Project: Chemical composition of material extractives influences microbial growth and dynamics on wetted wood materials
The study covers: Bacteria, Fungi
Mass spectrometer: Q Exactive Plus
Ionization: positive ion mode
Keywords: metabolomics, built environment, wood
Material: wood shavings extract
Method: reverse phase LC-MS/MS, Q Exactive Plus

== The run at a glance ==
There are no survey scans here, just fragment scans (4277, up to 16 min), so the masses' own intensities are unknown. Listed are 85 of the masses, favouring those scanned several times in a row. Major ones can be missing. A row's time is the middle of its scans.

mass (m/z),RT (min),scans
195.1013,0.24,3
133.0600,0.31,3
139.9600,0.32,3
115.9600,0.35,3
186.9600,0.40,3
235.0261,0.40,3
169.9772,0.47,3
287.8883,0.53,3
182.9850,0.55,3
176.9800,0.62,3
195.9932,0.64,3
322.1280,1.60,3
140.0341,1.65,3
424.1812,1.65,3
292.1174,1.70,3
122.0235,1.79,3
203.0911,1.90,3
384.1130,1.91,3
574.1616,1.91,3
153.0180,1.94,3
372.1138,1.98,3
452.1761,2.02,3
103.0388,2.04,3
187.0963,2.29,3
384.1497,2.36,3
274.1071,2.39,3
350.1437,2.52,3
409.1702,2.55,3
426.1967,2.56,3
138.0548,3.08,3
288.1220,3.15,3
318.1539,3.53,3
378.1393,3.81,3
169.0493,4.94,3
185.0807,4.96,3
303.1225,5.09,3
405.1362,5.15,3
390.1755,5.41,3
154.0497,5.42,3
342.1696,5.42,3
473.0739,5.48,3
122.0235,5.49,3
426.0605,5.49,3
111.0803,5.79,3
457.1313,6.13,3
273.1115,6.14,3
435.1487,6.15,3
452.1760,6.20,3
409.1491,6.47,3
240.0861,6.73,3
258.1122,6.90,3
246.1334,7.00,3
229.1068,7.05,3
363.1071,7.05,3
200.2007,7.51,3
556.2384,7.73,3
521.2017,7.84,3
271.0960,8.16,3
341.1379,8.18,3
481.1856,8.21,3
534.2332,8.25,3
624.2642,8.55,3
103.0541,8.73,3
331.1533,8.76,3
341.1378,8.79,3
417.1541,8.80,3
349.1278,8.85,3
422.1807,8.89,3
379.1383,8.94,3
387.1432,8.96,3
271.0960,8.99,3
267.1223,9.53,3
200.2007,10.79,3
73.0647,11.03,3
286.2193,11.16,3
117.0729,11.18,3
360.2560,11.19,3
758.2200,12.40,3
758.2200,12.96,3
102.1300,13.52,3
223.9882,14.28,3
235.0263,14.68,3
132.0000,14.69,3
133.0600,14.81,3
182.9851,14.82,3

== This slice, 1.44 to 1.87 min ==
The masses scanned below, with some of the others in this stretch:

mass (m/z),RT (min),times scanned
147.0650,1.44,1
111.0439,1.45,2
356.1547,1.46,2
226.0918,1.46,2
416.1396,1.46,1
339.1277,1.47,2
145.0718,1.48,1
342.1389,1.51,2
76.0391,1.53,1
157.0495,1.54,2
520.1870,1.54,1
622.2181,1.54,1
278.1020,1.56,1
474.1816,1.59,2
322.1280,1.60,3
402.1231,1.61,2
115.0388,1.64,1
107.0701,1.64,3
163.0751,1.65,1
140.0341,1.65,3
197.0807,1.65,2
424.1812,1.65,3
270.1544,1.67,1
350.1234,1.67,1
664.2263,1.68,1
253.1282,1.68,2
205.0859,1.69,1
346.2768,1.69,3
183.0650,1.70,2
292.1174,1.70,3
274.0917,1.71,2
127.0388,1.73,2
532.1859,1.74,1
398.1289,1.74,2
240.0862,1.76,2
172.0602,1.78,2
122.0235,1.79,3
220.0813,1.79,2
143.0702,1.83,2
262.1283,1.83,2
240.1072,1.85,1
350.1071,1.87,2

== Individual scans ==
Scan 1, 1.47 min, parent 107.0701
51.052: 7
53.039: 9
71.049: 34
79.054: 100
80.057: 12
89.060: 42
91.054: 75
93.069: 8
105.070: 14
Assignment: Ion formula C4H11O3+; adduct and structure open.

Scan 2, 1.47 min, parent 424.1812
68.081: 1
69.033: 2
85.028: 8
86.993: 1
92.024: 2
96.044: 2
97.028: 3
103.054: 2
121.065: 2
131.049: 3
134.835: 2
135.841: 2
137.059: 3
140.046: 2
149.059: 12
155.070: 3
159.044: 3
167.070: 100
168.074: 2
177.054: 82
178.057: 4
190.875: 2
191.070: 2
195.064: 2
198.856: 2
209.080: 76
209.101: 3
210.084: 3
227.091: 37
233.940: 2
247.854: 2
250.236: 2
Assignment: C17H30NO11+; most likely C17H26O11 as [M+NH4]+. No structure assigned. Confidence 0.99.
Candidates for C17H26O11 [M+NH4]+, with the chance of each:
COc1cc(C(O)C(O)CO)cc(OC)c1OC1OC(CO)C(O)C(O)C1O 0.15
COc1cc(C(O)C(CO)OC2OC(CO)C(O)C(O)C2O)cc(OC)c1O 0.13
COc1cc(C(OC2OC(CO)C(O)C(O)C2O)C(O)CO)cc(OC)c1O 0.12
COc1cc(C(O)C(O)COC2OC(CO)C(O)C(O)C2O)cc(OC)c1O 0.03
not listed 0.57
Annotated peaks:
227.091 C11H15O5+
209.080 C11H13O4+
177.054 C10H9O3+
167.070 C9H11O3+
149.059 C9H9O2+
85.028 C4H5O2+

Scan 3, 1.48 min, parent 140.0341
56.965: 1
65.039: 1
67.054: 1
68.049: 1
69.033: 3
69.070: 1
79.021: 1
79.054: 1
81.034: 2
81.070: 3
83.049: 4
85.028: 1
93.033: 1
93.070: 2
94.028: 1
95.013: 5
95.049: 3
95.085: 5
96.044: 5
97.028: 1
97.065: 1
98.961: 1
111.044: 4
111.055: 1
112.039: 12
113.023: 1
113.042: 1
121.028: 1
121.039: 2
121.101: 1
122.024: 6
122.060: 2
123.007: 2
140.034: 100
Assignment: C6H6NO3+; most likely C6H5NO3 as [M+H]+. No structure assigned. Confidence 0.92.
Candidates for C6H5NO3 [M+H]+, with the chance of each:
5-Hydroxypicolinic acid, O=C(O)c1ccc(O)cn1 0.15
2-oxo-3H-pyridine-6-carboxylic acid, O=C1CC=CC(C(=O)O)=N1 0.03
not listed 0.82
Annotated peaks:
140.034 precursor
122.024 C6H4NO2+ (H2O lost)
113.023 C5H5O3+ (HCN lost)
112.039 C5H6NO2+ (CO lost)
97.028 C5H5O2+ (HNCO lost)
96.044 C5H6NO+ (CO2 lost)
95.013 C5H3O2+ (CH3NO lost)
94.028 C5H4NO+ (CH2O2 lost)
85.028 C4H5O2+ (C2HNO lost)
81.034 C5H5O+ (CHNO2 lost)
69.033 C4H5O+ (C2HNO2 lost)
68.049 C4H6N+ (C2O3 lost)
65.039 C5H5+ (CHNO3 lost)

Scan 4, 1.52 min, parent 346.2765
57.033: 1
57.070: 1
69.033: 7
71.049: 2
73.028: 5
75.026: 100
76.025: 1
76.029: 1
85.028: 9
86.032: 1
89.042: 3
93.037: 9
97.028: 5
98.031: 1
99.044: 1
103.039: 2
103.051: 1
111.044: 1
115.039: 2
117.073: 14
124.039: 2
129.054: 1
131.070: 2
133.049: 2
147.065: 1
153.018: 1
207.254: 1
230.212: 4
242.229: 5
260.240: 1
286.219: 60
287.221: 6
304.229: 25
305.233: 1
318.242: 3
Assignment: Mass differences fit C3H6 to 304.229. Low-mass fragments fit 97.028 C5H5O2+, 85.028 C4H5O2+, 69.033 C4H5O+. Candidate ion formulas, none certain: C19H40NO2S+, score 0.09. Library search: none.

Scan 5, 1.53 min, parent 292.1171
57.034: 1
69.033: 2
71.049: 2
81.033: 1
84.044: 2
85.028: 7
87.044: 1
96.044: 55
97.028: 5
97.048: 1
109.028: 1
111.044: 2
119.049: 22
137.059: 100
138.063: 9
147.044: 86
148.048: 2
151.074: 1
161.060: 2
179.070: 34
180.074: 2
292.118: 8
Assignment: Best ion formula, uncertain: C15H18NO5+. Confidence 0.57.
Annotated peaks:
292.118 precursor
179.070 C10H11O3+
147.044 C9H7O2+
137.059 C8H9O2+
119.049 C8H7O+
97.028 C5H5O2+
96.044 C5H6NO+
85.028 C4H5O2+

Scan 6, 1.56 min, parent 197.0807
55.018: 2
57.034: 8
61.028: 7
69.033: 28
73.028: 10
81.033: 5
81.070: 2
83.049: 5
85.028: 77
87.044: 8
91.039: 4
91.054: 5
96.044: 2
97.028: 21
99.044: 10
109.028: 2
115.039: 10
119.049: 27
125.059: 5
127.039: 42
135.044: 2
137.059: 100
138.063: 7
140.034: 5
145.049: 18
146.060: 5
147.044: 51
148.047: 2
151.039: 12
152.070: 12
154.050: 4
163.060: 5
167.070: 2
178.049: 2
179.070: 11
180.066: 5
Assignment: C10H13O4+ fits the precursor's mass; [M+H]+ of C10H12O4. Structure not assigned.
Annotated peaks:
179.070 C10H11O3+ (H2O lost)
151.039 C8H7O3+ (C2H6O lost)
147.044 C9H7O2+
145.049 C6H9O4+ (C4H4 lost)
137.059 C8H9O2+ (C2H4O2 lost)
127.039 C6H7O3+ (C4H6O lost)
125.059 C7H9O2+ (C3H4O2 lost)
119.049 C8H7O+ (C2H6O3 lost)
115.039 C5H7O3+ (C5H6O lost)
99.044 C5H7O2+ (C5H6O2 lost)
97.028 C5H5O2+
91.054 C7H7+
91.039 C3H7O3+
87.044 C4H7O2+
85.028 C4H5O2+
83.049 C5H7O+
81.033 C5H5O+
73.028 C3H5O2+
69.033 C4H5O+
61.028 C2H5O2+
57.034 C3H5O+

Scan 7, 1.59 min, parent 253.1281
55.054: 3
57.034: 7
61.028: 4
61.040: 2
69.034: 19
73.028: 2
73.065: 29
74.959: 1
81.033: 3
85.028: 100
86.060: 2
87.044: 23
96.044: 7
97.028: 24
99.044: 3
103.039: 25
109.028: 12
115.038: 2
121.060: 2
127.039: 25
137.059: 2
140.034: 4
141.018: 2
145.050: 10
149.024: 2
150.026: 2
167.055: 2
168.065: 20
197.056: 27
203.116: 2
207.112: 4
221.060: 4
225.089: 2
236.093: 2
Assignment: C10H21O7+; most likely C10H20O7 as [M+H]+. No structure assigned. Confidence 0.94.
Annotated peaks:
127.039 C6H7O3+
109.028 C6H5O2+
103.039 C4H7O3+
97.028 C5H5O2+
87.044 C4H7O2+
85.028 C4H5O2+
73.065 C4H9O+
69.034 C4H5O+
57.034 C3H5O+

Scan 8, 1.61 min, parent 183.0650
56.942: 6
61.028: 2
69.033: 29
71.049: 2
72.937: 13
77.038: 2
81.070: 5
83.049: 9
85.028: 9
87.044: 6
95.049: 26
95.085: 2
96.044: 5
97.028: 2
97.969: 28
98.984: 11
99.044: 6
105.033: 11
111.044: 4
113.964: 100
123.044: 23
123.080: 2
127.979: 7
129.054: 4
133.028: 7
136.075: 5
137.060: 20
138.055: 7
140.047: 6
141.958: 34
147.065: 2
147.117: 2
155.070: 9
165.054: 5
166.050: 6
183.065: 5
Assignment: C9H11O4+; most likely C9H10O4 as [M+H]+. No structure assigned. Much of the strong signal is not assigned to this ion.

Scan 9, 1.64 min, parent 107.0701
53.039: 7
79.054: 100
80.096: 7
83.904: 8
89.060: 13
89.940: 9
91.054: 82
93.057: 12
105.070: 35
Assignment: Ion formula C4H11O3+; adduct and structure open.

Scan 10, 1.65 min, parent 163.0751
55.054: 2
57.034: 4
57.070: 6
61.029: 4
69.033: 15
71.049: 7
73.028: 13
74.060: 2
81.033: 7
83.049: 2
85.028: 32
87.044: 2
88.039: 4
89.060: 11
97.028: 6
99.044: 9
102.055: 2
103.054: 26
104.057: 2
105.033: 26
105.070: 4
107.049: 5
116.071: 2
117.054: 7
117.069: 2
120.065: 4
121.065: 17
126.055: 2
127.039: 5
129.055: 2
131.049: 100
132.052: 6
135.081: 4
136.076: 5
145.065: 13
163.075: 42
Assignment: Ion formula C10H11O2+; adduct and structure open. Confidence 1.00.
Annotated peaks:
163.075 precursor
145.065 C10H9O+ (H2O lost)
135.081 C9H11O+ (CO lost)
131.049 C9H7O+ (CH4O lost)
121.065 C8H9O+ (C2H2O lost)
107.049 C7H7O+ (C3H4O lost)
105.070 C8H9+ (C2H2O2 lost)
105.033 C7H5O+ (C3H6O lost)
103.054 C8H7+ (C2H4O2 lost)
99.044 C5H7O2+ (C5H4 lost)
97.028 C5H5O2+ (C5H6 lost)
85.028 C4H5O2+ (C6H6 lost)
81.033 C5H5O+ (C5H6O lost)
73.028 C3H5O2+ (C7H6 lost)
71.049 C4H7O+ (C6H4O lost)
69.033 C4H5O+ (C6H6O lost)
61.029 C2H5O2+
57.034 C3H5O+

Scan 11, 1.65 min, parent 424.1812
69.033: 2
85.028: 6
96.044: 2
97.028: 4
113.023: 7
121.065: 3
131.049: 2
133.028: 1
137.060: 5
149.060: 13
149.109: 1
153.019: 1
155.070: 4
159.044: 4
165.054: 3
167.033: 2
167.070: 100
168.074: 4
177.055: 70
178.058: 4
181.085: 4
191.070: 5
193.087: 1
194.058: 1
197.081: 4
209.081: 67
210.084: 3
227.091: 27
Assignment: C17H30NO11+; most likely C17H26O11 as [M+NH4]+. No structure assigned. Confidence 0.99.
Candidates for C17H26O11 [M+NH4]+, with the chance of each:
COc1cc(C(O)C(O)CO)cc(OC)c1OC1OC(CO)C(O)C(O)C1O 0.15
COc1cc(C(O)C(CO)OC2OC(CO)C(O)C(O)C2O)cc(OC)c1O 0.13
COc1cc(C(OC2OC(CO)C(O)C(O)C2O)C(O)CO)cc(OC)c1O 0.12
COc1cc(C(O)C(O)COC2OC(CO)C(O)C(O)C2O)cc(OC)c1O 0.03
not listed 0.57
Annotated peaks:
227.091 C11H15O5+
209.081 C11H13O4+
197.081 C10H13O4+
191.070 C11H11O3+
177.055 C10H9O3+
167.070 C9H11O3+
159.044 C10H7O2+
149.060 C9H9O2+
137.060 C8H9O2+
113.023 C5H5O3+
85.028 C4H5O2+

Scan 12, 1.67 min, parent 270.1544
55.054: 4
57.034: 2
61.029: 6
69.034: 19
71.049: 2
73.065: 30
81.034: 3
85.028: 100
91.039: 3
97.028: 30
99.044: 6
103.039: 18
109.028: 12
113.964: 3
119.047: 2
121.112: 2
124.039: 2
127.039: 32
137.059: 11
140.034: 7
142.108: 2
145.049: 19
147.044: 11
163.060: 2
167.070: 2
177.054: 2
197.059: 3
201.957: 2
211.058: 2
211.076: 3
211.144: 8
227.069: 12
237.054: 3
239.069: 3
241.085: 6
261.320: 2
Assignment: Elutes with scan 7, and together they fit one molecule, C10H20O7, as [M+H]+ there and [M+NH4]+ here. The ion is then C10H24NO7+.
Candidates for C10H20O7 [M+NH4]+, with the chance of each:
2,3-Butanediol glucoside, CC(O)C(C)OC1OC(CO)C(O)C(O)C1O 0.08
2-(3-hydroxybutoxy)-6-(hydroxymethyl)oxane-3,4,5-triol, CC(O)CCOC1OC(CO)C(O)C(O)C1O 0.05
not listed 0.87
Annotated peaks:
147.044 C9H7O2+
145.049 C6H9O4+
137.059 C8H9O2+
127.039 C6H7O3+
109.028 C6H5O2+
103.039 C4H7O3+
99.044 C5H7O2+
97.028 C5H5O2+
85.028 C4H5O2+
73.065 C4H9O+
69.034 C4H5O+
61.029 C2H5O2+

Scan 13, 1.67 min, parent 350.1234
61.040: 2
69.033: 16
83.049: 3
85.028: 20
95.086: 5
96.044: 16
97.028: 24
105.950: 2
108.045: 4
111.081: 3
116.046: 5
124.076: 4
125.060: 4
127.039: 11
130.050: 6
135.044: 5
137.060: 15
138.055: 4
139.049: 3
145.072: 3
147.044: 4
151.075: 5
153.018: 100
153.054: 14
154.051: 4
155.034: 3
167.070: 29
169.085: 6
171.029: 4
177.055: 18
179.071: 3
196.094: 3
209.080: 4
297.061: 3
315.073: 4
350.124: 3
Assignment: Best ion formula, uncertain: C17H20NO7+. Confidence 0.64.
Annotated peaks:
350.124 precursor
177.055 C10H9O3+
171.029 C7H7O5+
169.085 C9H13O3+
167.070 C9H11O3+
153.054 C8H9O3+
153.018 C7H5O4+
151.075 C9H11O2+
147.044 C9H7O2+
138.055 C7H8NO2+
137.060 C8H9O2+
135.044 C8H7O2+
130.050 C5H8NO3+
127.039 C6H7O3+
97.028 C5H5O2+
96.044 C5H6NO+
95.086 C7H11+
85.028 C4H5O2+
69.033 C4H5O+

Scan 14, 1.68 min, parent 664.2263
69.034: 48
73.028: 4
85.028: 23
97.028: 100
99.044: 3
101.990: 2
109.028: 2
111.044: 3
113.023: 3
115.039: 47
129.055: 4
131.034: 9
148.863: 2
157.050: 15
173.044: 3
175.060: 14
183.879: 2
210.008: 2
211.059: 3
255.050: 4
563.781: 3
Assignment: Low-mass fragments fit 131.034 C5H7O4+, 115.039 C5H7O3+, 97.028 C5H5O2+, 85.028 C4H5O2+, 69.034 C4H5O+. Formula: undetermined. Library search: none.

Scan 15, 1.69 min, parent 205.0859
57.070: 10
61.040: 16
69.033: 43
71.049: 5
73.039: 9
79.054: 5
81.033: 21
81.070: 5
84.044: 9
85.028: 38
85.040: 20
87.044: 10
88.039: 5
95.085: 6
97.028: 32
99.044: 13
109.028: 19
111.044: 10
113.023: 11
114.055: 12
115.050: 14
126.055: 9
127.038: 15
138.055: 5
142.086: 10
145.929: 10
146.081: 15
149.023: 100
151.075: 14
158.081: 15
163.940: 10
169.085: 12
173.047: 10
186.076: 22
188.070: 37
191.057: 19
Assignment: Ion formula C12H13O3+; adduct and structure open. Confidence 0.91.
Annotated peaks:
151.075 C9H11O2+ (C3H2O lost)
149.023 C8H5O3+ (C4H8 lost)
127.038 C6H7O3+ (C6H6 lost)
113.023 C5H5O3+ (C7H8 lost)
111.044 C6H7O2+ (C6H6O lost)
109.028 C6H5O2+ (C6H8O lost)
99.044 C5H7O2+
97.028 C5H5O2+
87.044 C4H7O2+
85.028 C4H5O2+
81.070 C6H9+
81.033 C5H5O+
79.054 C6H7+
71.049 C4H7O+
69.033 C4H5O+
57.070 C4H9+

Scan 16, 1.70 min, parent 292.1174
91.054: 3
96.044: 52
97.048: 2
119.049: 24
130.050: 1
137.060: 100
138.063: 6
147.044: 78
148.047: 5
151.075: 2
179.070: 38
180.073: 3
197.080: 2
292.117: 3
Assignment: Best ion formula, uncertain: C15H18NO5+. Confidence 0.57.
Annotated peaks:
292.117 precursor
179.070 C10H11O3+
147.044 C9H7O2+
137.060 C8H9O2+
119.049 C8H7O+
96.044 C5H6NO+

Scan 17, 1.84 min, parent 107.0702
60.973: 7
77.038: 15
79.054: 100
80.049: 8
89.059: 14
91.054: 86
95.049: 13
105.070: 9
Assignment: Ion formula C4H11O3+; adduct and structure open.

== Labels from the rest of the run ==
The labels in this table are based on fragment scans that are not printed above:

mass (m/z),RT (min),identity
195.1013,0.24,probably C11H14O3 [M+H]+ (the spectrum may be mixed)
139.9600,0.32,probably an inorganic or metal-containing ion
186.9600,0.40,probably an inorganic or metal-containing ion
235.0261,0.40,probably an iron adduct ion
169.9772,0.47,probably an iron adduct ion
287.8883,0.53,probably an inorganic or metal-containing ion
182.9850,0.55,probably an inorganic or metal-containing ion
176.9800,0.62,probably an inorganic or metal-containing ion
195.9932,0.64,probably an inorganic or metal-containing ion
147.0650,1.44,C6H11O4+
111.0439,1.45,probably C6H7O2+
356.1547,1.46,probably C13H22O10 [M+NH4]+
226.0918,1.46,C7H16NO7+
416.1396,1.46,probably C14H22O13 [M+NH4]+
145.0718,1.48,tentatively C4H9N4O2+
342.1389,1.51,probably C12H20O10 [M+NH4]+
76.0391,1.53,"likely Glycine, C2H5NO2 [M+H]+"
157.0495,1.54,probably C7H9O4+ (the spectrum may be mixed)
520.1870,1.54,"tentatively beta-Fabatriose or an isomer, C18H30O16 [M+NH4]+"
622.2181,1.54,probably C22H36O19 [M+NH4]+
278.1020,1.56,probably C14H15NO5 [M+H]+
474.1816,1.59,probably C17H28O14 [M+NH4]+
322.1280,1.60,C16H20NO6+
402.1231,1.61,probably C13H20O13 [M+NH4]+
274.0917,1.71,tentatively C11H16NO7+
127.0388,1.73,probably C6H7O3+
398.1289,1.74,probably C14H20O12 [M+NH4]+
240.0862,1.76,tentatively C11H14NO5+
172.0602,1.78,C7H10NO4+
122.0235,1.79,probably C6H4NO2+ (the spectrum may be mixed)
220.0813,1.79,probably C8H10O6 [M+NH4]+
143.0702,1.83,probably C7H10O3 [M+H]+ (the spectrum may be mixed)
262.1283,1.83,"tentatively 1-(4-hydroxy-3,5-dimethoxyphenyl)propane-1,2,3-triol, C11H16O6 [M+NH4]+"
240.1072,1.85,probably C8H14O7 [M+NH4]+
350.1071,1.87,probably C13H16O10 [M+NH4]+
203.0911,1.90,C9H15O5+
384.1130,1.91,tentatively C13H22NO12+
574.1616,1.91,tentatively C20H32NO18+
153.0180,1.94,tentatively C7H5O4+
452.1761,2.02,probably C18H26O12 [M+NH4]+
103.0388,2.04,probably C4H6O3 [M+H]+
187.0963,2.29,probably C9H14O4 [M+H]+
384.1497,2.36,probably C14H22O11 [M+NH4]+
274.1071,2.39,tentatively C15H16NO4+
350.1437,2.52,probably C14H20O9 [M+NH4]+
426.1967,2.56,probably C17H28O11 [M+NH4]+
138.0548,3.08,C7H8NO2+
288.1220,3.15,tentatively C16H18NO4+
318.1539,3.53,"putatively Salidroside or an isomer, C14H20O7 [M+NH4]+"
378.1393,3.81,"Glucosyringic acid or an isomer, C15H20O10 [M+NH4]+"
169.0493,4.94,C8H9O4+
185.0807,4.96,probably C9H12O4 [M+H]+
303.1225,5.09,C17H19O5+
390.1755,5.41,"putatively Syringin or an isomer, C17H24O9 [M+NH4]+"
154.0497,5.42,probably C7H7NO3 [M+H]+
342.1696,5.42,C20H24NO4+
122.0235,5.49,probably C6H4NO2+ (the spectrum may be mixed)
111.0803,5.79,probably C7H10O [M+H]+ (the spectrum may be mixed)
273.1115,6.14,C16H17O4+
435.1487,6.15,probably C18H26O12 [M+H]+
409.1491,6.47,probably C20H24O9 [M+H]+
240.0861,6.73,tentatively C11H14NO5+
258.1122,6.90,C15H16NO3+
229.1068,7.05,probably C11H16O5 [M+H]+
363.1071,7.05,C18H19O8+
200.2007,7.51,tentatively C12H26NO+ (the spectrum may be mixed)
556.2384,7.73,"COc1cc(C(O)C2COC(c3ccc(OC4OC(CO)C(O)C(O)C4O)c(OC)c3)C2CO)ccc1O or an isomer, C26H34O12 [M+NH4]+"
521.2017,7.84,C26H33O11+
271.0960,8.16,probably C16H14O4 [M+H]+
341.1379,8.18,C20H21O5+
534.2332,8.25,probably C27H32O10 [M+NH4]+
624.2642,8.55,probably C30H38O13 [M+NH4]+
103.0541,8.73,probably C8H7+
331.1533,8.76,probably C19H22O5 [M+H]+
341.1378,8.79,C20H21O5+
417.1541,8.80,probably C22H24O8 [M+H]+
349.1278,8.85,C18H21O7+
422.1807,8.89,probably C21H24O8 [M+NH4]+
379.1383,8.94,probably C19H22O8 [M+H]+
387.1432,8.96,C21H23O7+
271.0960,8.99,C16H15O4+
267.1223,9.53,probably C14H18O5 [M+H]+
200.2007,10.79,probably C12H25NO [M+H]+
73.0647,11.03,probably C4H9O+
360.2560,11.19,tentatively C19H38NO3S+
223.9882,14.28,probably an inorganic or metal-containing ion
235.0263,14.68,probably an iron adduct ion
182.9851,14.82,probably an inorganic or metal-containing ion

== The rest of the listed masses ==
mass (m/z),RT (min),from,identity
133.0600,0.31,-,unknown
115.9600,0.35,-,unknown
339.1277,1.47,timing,probably [M+H]+ of the molecule that gives 356.1547 (C13H22O10)
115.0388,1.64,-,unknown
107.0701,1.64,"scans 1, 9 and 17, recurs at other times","probably C4H11O3+ (perhaps background, or a peak's tail)"
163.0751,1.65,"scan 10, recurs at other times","C10H11O2+ (perhaps background, or a peak's tail)"
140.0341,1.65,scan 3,probably C6H5NO3 [M+H]+
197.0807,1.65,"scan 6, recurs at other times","probably C10H12O4 [M+H]+ (perhaps background, or a peak's tail)"
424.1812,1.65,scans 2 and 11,probably C17H26O11 [M+NH4]+
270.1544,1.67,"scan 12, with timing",probably [M+NH4]+ of the molecule that gives 253.1282 (C10H20O7)
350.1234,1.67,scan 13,tentatively C17H20NO7+
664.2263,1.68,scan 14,unknown
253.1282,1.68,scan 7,probably C10H20O7 [M+H]+
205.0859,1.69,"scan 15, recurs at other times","C12H13O3+ (perhaps background, or a peak's tail)"
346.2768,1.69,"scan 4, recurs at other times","unknown (perhaps background, or a peak's tail)"
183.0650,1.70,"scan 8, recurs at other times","probably C9H10O4 [M+H]+ (the spectrum may be mixed) (perhaps background, or a peak's tail)"
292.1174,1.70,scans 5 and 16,tentatively C15H18NO5+
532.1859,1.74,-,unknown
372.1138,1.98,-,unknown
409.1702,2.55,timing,probably [M+H]+ of the molecule that gives 426.1967 (C17H28O11)
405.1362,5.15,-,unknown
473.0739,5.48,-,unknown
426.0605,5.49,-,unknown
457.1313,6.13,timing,probably [M+Na]+ of the molecule that gives 435.1487 (C18H26O12)
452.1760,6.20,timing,probably [M+NH4]+ of the molecule that gives 435.1487 (C18H26O12)
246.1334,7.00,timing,probably [M+NH4]+ of the molecule that gives 229.1068 (C11H16O5)
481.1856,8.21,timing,probably [M+H-2H2O]+ of the molecule that gives 534.2332 (C27H32O10)
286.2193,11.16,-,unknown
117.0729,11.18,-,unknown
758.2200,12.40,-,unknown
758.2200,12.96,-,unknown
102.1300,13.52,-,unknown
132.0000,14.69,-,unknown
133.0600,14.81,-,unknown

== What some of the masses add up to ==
- At 1.46 min, 2 masses probably come from one molecule, C13H22O10: 356.1547 [M+NH4]+ and 339.1277 [M+H]+.
- At 1.68 min, 2 masses probably come from one molecule, C10H20O7: 253.1282 [M+H]+ and 270.1544 [M+NH4]+.
- At 2.56 min, 2 masses probably come from one molecule, C17H28O11: 426.1967 [M+NH4]+ and 409.1702 [M+H]+.
- At 6.15 min, 3 masses probably come from one molecule, C18H26O12: 435.1487 [M+H]+, 457.1313 [M+Na]+ and 452.1760 [M+NH4]+.
- At 7.05 min, 2 masses probably come from one molecule, C11H16O5: 229.1068 [M+H]+ and 246.1334 [M+NH4]+.
- At 8.25 min, 2 masses probably come from one molecule, C27H32O10: 534.2332 [M+NH4]+ and 481.1856 [M+H-2H2O]+.